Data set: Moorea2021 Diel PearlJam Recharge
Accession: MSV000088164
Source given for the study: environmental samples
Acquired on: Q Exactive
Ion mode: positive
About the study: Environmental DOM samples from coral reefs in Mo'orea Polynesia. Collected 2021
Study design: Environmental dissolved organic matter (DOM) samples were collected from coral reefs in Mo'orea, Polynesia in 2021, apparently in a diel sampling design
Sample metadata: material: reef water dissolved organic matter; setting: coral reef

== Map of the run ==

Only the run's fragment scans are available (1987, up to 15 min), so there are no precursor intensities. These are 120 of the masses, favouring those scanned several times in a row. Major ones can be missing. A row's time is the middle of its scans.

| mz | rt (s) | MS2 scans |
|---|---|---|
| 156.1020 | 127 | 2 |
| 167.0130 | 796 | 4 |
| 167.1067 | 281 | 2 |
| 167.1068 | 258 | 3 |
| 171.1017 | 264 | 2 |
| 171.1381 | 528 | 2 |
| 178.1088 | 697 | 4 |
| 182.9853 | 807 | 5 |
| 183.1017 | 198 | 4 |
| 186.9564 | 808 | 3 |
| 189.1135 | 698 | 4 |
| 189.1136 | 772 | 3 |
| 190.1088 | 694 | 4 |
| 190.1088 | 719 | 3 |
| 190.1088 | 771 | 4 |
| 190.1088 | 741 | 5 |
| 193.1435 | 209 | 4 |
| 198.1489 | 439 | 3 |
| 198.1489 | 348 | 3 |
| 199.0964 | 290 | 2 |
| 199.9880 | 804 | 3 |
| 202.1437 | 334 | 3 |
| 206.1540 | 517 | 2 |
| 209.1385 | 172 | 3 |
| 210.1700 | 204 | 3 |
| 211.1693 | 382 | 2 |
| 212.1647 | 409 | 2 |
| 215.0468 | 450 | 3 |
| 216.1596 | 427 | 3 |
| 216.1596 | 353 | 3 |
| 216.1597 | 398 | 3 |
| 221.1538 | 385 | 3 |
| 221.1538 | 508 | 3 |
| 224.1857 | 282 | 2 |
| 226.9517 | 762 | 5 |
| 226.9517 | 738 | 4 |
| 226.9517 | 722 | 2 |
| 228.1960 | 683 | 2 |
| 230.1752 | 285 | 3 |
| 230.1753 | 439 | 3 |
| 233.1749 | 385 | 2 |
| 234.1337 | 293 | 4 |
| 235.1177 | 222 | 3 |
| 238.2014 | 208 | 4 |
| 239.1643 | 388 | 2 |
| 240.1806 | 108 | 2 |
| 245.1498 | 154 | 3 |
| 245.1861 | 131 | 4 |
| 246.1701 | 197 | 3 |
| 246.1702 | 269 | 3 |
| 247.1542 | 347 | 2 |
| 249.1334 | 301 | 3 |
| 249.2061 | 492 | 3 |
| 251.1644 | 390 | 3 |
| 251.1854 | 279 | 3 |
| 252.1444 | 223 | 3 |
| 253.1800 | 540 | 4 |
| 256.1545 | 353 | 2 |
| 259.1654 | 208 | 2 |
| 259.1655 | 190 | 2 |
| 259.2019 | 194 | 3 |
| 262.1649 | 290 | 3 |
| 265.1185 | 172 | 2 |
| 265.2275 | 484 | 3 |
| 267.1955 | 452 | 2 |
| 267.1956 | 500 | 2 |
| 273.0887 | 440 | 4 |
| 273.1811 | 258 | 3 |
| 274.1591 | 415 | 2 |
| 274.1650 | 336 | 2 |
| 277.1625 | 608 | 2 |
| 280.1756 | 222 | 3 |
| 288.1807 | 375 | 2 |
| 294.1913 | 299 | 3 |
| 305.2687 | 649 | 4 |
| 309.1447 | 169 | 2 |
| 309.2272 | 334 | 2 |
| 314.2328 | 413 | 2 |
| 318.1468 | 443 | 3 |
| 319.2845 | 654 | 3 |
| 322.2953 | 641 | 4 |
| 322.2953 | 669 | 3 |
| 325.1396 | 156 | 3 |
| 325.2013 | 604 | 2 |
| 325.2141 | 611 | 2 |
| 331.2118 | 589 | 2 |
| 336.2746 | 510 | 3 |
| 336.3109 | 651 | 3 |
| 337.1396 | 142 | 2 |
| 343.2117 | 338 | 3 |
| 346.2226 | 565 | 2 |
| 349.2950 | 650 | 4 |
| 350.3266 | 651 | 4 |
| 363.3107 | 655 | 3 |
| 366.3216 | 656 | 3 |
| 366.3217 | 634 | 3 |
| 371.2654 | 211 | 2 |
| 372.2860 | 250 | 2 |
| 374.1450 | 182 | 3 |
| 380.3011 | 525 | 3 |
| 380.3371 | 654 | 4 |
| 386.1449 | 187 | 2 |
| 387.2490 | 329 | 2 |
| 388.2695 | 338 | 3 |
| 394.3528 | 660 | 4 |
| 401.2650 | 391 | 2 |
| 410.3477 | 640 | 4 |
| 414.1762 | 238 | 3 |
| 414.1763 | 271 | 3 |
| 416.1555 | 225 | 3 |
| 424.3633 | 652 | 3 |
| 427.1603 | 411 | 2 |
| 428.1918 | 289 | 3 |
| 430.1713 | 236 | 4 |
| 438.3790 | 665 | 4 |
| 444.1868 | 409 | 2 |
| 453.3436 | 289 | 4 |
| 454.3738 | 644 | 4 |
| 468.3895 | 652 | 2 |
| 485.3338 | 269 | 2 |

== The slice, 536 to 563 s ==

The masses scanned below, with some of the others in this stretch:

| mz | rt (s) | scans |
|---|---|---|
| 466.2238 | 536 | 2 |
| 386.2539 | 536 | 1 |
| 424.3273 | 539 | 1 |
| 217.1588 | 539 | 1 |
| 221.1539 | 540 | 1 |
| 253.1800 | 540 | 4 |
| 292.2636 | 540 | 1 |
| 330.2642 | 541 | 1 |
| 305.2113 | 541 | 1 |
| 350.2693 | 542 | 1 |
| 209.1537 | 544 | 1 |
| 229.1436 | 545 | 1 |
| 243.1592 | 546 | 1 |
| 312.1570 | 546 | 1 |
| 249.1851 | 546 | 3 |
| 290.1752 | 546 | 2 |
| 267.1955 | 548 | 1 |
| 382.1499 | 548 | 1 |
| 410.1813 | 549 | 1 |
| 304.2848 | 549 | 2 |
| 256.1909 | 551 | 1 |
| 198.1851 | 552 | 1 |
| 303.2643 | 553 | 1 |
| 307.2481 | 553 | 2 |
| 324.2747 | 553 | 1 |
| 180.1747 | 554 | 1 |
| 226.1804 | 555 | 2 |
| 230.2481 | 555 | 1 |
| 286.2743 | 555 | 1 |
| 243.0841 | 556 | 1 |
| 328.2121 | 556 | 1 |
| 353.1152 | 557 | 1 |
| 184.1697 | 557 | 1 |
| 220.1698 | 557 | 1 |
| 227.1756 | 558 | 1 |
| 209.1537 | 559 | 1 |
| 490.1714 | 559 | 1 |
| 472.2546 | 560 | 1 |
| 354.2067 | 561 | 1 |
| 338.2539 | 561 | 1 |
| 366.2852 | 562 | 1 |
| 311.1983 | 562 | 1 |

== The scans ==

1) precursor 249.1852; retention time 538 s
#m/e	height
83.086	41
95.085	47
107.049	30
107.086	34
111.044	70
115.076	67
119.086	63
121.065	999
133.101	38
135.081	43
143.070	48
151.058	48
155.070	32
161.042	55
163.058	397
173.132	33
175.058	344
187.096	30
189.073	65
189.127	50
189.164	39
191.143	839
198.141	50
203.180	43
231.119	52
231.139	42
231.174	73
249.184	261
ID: Ion formula C16H25O2+; adduct and structure open.
Peak formulas, by exact mass:
- 249.184 C16H25O2+ precursor
- 231.174 C16H23O+
- 203.180 C15H23+
- 191.143 C13H19O+
- 189.127 C13H17O+
- 135.081 C9H11O+
- 121.065 C8H9O+
- 119.086 C9H11+
- 115.076 C6H11O2+
- 111.044 C6H7O2+
- 95.085 C7H11+
- 83.086 C6H11+

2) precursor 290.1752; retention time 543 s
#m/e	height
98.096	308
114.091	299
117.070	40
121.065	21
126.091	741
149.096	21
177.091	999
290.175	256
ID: Ion formula C17H24NO3+; adduct and structure open.
Peak formulas, by exact mass:
- 290.175 C17H24NO3+ precursor
- 177.091 C11H13O2+
- 126.091 C7H12NO+
- 117.070 C9H9+
- 114.091 C6H12NO+
- 98.096 C6H12N+

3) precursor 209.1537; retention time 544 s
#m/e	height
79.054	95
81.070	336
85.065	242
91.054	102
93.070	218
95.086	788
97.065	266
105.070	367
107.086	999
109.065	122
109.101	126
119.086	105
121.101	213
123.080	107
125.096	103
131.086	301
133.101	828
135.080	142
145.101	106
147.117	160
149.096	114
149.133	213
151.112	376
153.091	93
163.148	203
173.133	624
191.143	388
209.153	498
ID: Ion formula C13H21O2+; adduct and structure open.
Peak formulas, by exact mass:
- 209.153 C13H21O2+ precursor
- 191.143 C13H19O+
- 173.133 C13H17+
- 163.148 C12H19+
- 153.091 C9H13O2+
- 151.112 C10H15O+
- 149.133 C11H17+
- 149.096 C10H13O+
- 147.117 C11H15+
- 145.101 C11H13+
- 135.080 C9H11O+
- 133.101 C10H13+
- 131.086 C10H11+
- 125.096 C8H13O+
- 123.080 C8H11O+
- 121.101 C9H13+
- 119.086 C9H11+
- 109.101 C8H13+
- 109.065 C7H9O+
- 107.086 C8H11+
- 105.070 C8H9+
- 97.065 C6H9O+
- 95.086 C7H11+
- 93.070 C7H9+
- 91.054 C7H7+
- 85.065 C5H9O+
- 81.070 C6H9+
- 79.054 C6H7+

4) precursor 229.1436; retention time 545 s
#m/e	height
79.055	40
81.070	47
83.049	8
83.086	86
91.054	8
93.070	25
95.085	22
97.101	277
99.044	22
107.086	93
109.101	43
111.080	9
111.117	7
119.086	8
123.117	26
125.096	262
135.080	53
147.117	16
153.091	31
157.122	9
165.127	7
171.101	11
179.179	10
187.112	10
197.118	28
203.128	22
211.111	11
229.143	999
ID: Ion formula C12H21O4+; adduct and structure open.
Peak formulas, by exact mass:
- 229.143 C12H21O4+ precursor
- 203.128 C10H19O4+
- 197.118 C11H17O3+
- 171.101 C9H15O3+
- 153.091 C9H13O2+
- 147.117 C11H15+
- 135.080 C9H11O+
- 125.096 C8H13O+
- 123.117 C9H15+
- 109.101 C8H13+
- 107.086 C8H11+
- 99.044 C5H7O2+
- 97.101 C7H13+
- 95.085 C7H11+
- 93.070 C7H9+
- 83.086 C6H11+
- 81.070 C6H9+
- 79.055 C6H7+

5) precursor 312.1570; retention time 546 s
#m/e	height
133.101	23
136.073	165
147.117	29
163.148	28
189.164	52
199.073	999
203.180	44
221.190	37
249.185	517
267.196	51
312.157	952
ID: Tentative composition C17H23NNaO3+.
Peak formulas, by exact mass:
- 312.157 C17H23NNaO3+ precursor
- 203.180 C15H23+
- 199.073 C11H12NaO2+
- 189.164 C14H21+
- 136.073 C6H11NNaO+

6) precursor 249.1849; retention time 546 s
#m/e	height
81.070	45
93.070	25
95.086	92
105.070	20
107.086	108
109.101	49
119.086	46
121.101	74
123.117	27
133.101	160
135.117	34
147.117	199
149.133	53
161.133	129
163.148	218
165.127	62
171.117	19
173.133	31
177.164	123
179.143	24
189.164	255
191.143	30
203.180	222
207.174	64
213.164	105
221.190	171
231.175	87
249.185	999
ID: Ion formula C16H25O2+; adduct and structure open.
Peak formulas, by exact mass:
- 249.185 C16H25O2+ precursor
- 231.175 C16H23O+
- 221.190 C15H25O+
- 213.164 C16H21+
- 207.174 C14H23O+
- 203.180 C15H23+
- 191.143 C13H19O+
- 189.164 C14H21+
- 179.143 C12H19O+
- 177.164 C13H21+
- 173.133 C13H17+
- 171.117 C13H15+
- 165.127 C11H17O+
- 163.148 C12H19+
- 161.133 C12H17+
- 149.133 C11H17+
- 147.117 C11H15+
- 135.117 C10H15+
- 133.101 C10H13+
- 123.117 C9H15+
- 121.101 C9H13+
- 119.086 C9H11+
- 109.101 C8H13+
- 107.086 C8H11+
- 105.070 C8H9+
- 95.086 C7H11+
- 93.070 C7H9+
- 81.070 C6H9+

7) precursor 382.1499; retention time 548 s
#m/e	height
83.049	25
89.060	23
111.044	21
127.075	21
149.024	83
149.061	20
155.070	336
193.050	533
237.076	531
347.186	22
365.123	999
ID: Likely formula C18H20O8 ([M+NH4]+, ion C18H24NO8+).
Peak formulas, by exact mass:
- 365.123 C18H21O8+
- 237.076 C12H13O5+
- 193.050 C10H9O4+
- 155.070 C8H11O3+
- 149.024 C8H5O3+
Possible structures for C18H20O8 [M+NH4]+ (probability):
- O=C1CCCCC(=O)OCCOC(=O)c2cccc(c2)C(=O)OCCO1 (0.15)
- O=C1CCCCC(=O)OCCOC(=O)c2ccccc2C(=O)OCCO1 (in silico) (0.05)
- O=C1CCCCC(=O)OCCOC(=O)c2ccc(cc2)C(=O)OCCO1 (in silico) (0.03)
- not listed (0.77)

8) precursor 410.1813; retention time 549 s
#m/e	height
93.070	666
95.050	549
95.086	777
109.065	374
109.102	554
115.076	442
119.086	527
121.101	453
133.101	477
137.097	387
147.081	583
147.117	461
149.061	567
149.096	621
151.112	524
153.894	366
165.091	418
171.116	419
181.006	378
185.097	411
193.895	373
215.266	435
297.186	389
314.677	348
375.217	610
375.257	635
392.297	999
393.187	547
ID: Tentative composition C20H28NO8+. The call may need more than this one scan.
Peak formulas, by exact mass:
- 185.097 C13H13O+
- 171.116 C13H15+
- 165.091 C10H13O2+
- 151.112 C10H15O+
- 149.096 C10H13O+
- 149.061 C9H9O2+
- 147.117 C11H15+
- 147.081 C10H11O+
- 137.097 C9H13O+
- 133.101 C10H13+
- 121.101 C9H13+
- 119.086 C9H11+
- 115.076 C6H11O2+
- 109.102 C8H13+
- 109.065 C7H9O+
- 95.086 C7H11+
- 95.050 C6H7O+
- 93.070 C7H9+

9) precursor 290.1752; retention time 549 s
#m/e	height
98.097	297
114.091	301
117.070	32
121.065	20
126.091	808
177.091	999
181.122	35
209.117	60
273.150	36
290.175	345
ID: Ion formula C17H24NO3+; adduct and structure open.
Peak formulas, by exact mass:
- 290.175 C17H24NO3+ precursor
- 209.117 C12H17O3+
- 177.091 C11H13O2+
- 126.091 C7H12NO+
- 114.091 C6H12NO+
- 98.097 C6H12N+

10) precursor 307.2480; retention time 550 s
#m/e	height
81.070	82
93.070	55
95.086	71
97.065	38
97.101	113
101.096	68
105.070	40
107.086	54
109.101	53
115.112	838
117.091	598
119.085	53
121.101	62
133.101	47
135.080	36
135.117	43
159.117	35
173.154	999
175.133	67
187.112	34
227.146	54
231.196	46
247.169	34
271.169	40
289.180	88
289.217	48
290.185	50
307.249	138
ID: Likely formula C16H34O5 ([M+H]+, ion C16H35O5+). Class: Organooxygen compounds.
Peak formulas, by exact mass:
- 307.249 C16H35O5+ precursor
- 231.196 C13H27O3+
- 175.133 C9H19O3+
- 173.154 C10H21O2+
- 135.117 C10H15+
- 133.101 C10H13+
- 121.101 C9H13+
- 119.085 C9H11+
- 117.091 C6H13O2+
- 115.112 C7H15O+
- 109.101 C8H13+
- 107.086 C8H11+
- 105.070 C8H9+
- 101.096 C6H13O+
- 97.101 C7H13+
- 95.086 C7H11+
- 93.070 C7H9+
- 81.070 C6H9+

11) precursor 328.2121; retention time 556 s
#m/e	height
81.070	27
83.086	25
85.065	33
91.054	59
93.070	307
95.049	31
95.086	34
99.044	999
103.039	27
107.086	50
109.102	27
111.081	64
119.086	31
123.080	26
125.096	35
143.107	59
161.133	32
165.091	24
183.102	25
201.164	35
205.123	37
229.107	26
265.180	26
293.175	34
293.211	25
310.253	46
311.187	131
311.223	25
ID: Likely formula C17H26O5 ([M+NH4]+, ion C17H30NO5+).
Peak formulas, by exact mass:
- 143.107 C8H15O2+
- 111.081 C7H11O+
- 107.086 C8H11+
- 99.044 C5H7O2+
- 93.070 C7H9+
- 91.054 C7H7+

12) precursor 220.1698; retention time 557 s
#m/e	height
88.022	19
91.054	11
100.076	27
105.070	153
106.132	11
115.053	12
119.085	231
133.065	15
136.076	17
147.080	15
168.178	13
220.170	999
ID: Likely formula C14H21NO ([M+H]+, ion C14H22NO+).
Peak formulas, by exact mass:
- 220.170 C14H22NO+ precursor
- 147.080 C10H11O+
- 136.076 C8H10NO+
- 133.065 C9H9O+
- 119.085 C9H11+
- 105.070 C8H9+
- 100.076 C5H10NO+
- 91.054 C7H7+

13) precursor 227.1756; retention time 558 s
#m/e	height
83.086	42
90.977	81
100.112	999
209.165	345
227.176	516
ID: Ion formula C12H23N2O2+; adduct and structure open.
Peak formulas, by exact mass:
- 227.176 C12H23N2O2+ precursor
- 209.165 C12H21N2O+
- 100.112 C6H14N+
- 83.086 C6H11+

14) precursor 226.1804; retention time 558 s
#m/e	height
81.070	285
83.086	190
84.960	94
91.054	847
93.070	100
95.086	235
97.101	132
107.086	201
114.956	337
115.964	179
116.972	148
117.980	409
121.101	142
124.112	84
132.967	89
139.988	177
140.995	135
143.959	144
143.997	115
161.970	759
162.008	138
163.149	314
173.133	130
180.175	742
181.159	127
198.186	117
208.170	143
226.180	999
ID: Ion formula C13H24NO2+; adduct and structure open.
Peak formulas, by exact mass:
- 226.180 C13H24NO2+ precursor
- 208.170 C13H22NO+
- 198.186 C12H24NO+
- 181.159 C12H21O+
- 180.175 C12H22N+
- 173.133 C13H17+
- 163.149 C12H19+
- 124.112 C8H14N+
- 121.101 C9H13+
- 107.086 C8H11+
- 97.101 C7H13+
- 95.086 C7H11+
- 93.070 C7H9+
- 91.054 C7H7+
- 83.086 C6H11+
- 81.070 C6H9+

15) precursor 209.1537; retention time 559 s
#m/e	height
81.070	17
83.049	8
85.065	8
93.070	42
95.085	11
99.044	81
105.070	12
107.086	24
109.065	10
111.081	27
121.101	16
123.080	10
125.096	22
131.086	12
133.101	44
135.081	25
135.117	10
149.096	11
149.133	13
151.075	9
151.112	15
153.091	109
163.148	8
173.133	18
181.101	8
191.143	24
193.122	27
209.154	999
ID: Ion formula C13H21O2+; adduct and structure open.
Peak formulas, by exact mass:
- 209.154 C13H21O2+ precursor
- 193.122 C12H17O2+
- 191.143 C13H19O+
- 173.133 C13H17+
- 163.148 C12H19+
- 153.091 C9H13O2+
- 151.112 C10H15O+
- 151.075 C9H11O2+
- 149.133 C11H17+
- 149.096 C10H13O+
- 135.117 C10H15+
- 135.081 C9H11O+
- 133.101 C10H13+
- 131.086 C10H11+
- 125.096 C8H13O+
- 123.080 C8H11O+
- 121.101 C9H13+
- 111.081 C7H11O+
- 109.065 C7H9O+
- 107.086 C8H11+
- 105.070 C8H9+
- 99.044 C5H7O2+
- 95.085 C7H11+
- 93.070 C7H9+
- 85.065 C5H9O+
- 83.049 C5H7O+
- 81.070 C6H9+

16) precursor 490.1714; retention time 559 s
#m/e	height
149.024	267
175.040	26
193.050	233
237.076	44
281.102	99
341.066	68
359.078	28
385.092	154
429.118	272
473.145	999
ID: Likely formula C24H24O10 ([M+NH4]+, ion C24H28NO10+). Class: Carboxylic acids and derivatives.
Peak formulas, by exact mass:
- 473.145 C24H25O10+
- 429.118 C22H21O9+
- 385.092 C20H17O8+
- 341.066 C18H13O7+
- 281.102 C14H17O6+
- 237.076 C12H13O5+
- 193.050 C10H9O4+
- 149.024 C8H5O3+
Possible structures for C24H24O10 [M+NH4]+ (probability):
- O=C1OCCOCCOC(=O)c2ccc(cc2)C(=O)OCCOCCOC(=O)c2ccc1cc2 (0.22)
- O=C1OCCOCCOC(=O)c2cccc(c2)C(=O)OCCOCCOC(=O)c2cccc1c2 (0.13)
- O=C1OCCOCCOC(=O)c2ccccc2C(=O)OCCOCCOC(=O)c2ccccc21 (0.05)
- not listed (0.60)

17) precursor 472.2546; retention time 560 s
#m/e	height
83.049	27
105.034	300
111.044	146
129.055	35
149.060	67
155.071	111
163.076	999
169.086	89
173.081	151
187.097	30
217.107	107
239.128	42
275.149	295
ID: Likely formula C23H34O9 ([M+NH4]+, ion C23H38NO9+). Class: Benzene and substituted derivatives.
Peak formulas, by exact mass:
- 275.149 C13H23O6+
- 239.128 C13H19O4+
- 217.107 C10H17O5+
- 173.081 C8H13O4+
- 169.086 C9H13O3+
- 163.076 C10H11O2+
- 155.071 C8H11O3+
- 149.060 C9H9O2+
- 111.044 C6H7O2+
- 105.034 C7H5O+

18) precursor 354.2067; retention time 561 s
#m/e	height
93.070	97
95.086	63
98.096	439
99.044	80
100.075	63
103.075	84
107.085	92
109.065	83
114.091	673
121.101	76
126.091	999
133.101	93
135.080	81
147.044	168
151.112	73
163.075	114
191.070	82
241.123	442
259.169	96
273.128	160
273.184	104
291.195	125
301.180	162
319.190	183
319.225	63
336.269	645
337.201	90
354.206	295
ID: Tentative composition C22H28NO3+. The call may need more than this one scan.
Peak formulas, by exact mass:
- 354.206 C22H28NO3+ precursor
- 301.180 C19H25O3+
- 273.128 C20H17O+
- 259.169 C17H23O2+
- 241.123 C16H17O2+
- 191.070 C11H11O3+
- 163.075 C10H11O2+
- 151.112 C10H15O+
- 147.044 C9H7O2+
- 135.080 C9H11O+
- 133.101 C10H13+
- 126.091 C7H12NO+
- 121.101 C9H13+
- 114.091 C6H12NO+
- 109.065 C7H9O+
- 107.085 C8H11+
- 103.075 C5H11O2+
- 100.075 C5H10NO+
- 99.044 C5H7O2+
- 98.096 C6H12N+
- 95.086 C7H11+
- 93.070 C7H9+

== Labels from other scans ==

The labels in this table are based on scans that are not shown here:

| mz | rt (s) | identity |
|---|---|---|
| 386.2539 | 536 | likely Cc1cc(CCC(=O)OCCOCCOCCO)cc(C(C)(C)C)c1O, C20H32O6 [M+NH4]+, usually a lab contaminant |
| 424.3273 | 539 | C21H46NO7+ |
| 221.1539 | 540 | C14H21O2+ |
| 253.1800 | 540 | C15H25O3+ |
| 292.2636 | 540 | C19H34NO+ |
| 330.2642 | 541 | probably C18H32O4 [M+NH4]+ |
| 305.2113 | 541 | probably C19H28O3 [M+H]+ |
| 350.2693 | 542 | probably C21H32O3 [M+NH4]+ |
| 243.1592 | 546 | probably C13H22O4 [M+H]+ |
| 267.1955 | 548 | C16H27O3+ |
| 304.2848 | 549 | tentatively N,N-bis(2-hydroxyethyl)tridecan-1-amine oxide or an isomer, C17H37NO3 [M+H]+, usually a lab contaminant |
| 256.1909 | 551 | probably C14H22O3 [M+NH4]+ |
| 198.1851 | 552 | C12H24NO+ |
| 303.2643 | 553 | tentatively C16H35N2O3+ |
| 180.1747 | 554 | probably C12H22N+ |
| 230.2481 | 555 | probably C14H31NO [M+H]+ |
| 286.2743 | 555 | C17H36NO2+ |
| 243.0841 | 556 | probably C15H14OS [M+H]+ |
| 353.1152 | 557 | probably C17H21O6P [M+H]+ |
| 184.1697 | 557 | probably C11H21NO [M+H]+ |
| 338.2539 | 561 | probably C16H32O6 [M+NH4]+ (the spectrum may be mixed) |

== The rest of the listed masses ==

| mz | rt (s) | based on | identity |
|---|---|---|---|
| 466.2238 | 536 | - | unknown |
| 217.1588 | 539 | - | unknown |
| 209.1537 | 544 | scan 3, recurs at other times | C13H21O2+ (perhaps background, or a peak's tail) |
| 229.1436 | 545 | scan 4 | C12H21O4+ |
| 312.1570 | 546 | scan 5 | tentatively C17H23NNaO3+ |
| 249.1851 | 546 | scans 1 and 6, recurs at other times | C16H25O2+ (perhaps background, or a peak's tail) |
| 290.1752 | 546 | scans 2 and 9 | C17H24NO3+ |
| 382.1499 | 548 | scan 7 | probably C18H20O8 [M+NH4]+ |
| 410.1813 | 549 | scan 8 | tentatively C20H28NO8+ |
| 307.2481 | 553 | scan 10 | probably C16H34O5 [M+H]+ |
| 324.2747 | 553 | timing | probably [M+NH4]+ of the molecule that gives 307.2481 (C16H34O5) |
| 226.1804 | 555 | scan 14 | C13H24NO2+ |
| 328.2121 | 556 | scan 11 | probably C17H26O5 [M+NH4]+ |
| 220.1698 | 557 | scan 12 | probably C14H21NO [M+H]+ |
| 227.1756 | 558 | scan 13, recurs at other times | C12H23N2O2+ (perhaps background, or a peak's tail) |
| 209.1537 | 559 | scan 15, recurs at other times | C13H21O2+ (perhaps background, or a peak's tail) |
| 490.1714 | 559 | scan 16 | probably C24H24O10 [M+NH4]+ |
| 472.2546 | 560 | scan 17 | probably C23H34O9 [M+NH4]+ |
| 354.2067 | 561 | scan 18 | tentatively C22H28NO3+ |
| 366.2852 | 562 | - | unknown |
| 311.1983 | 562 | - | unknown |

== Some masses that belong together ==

- At 553 s, 2 masses probably come from one molecule, C16H34O5: 307.2481 [M+H]+ and 324.2747 [M+NH4]+.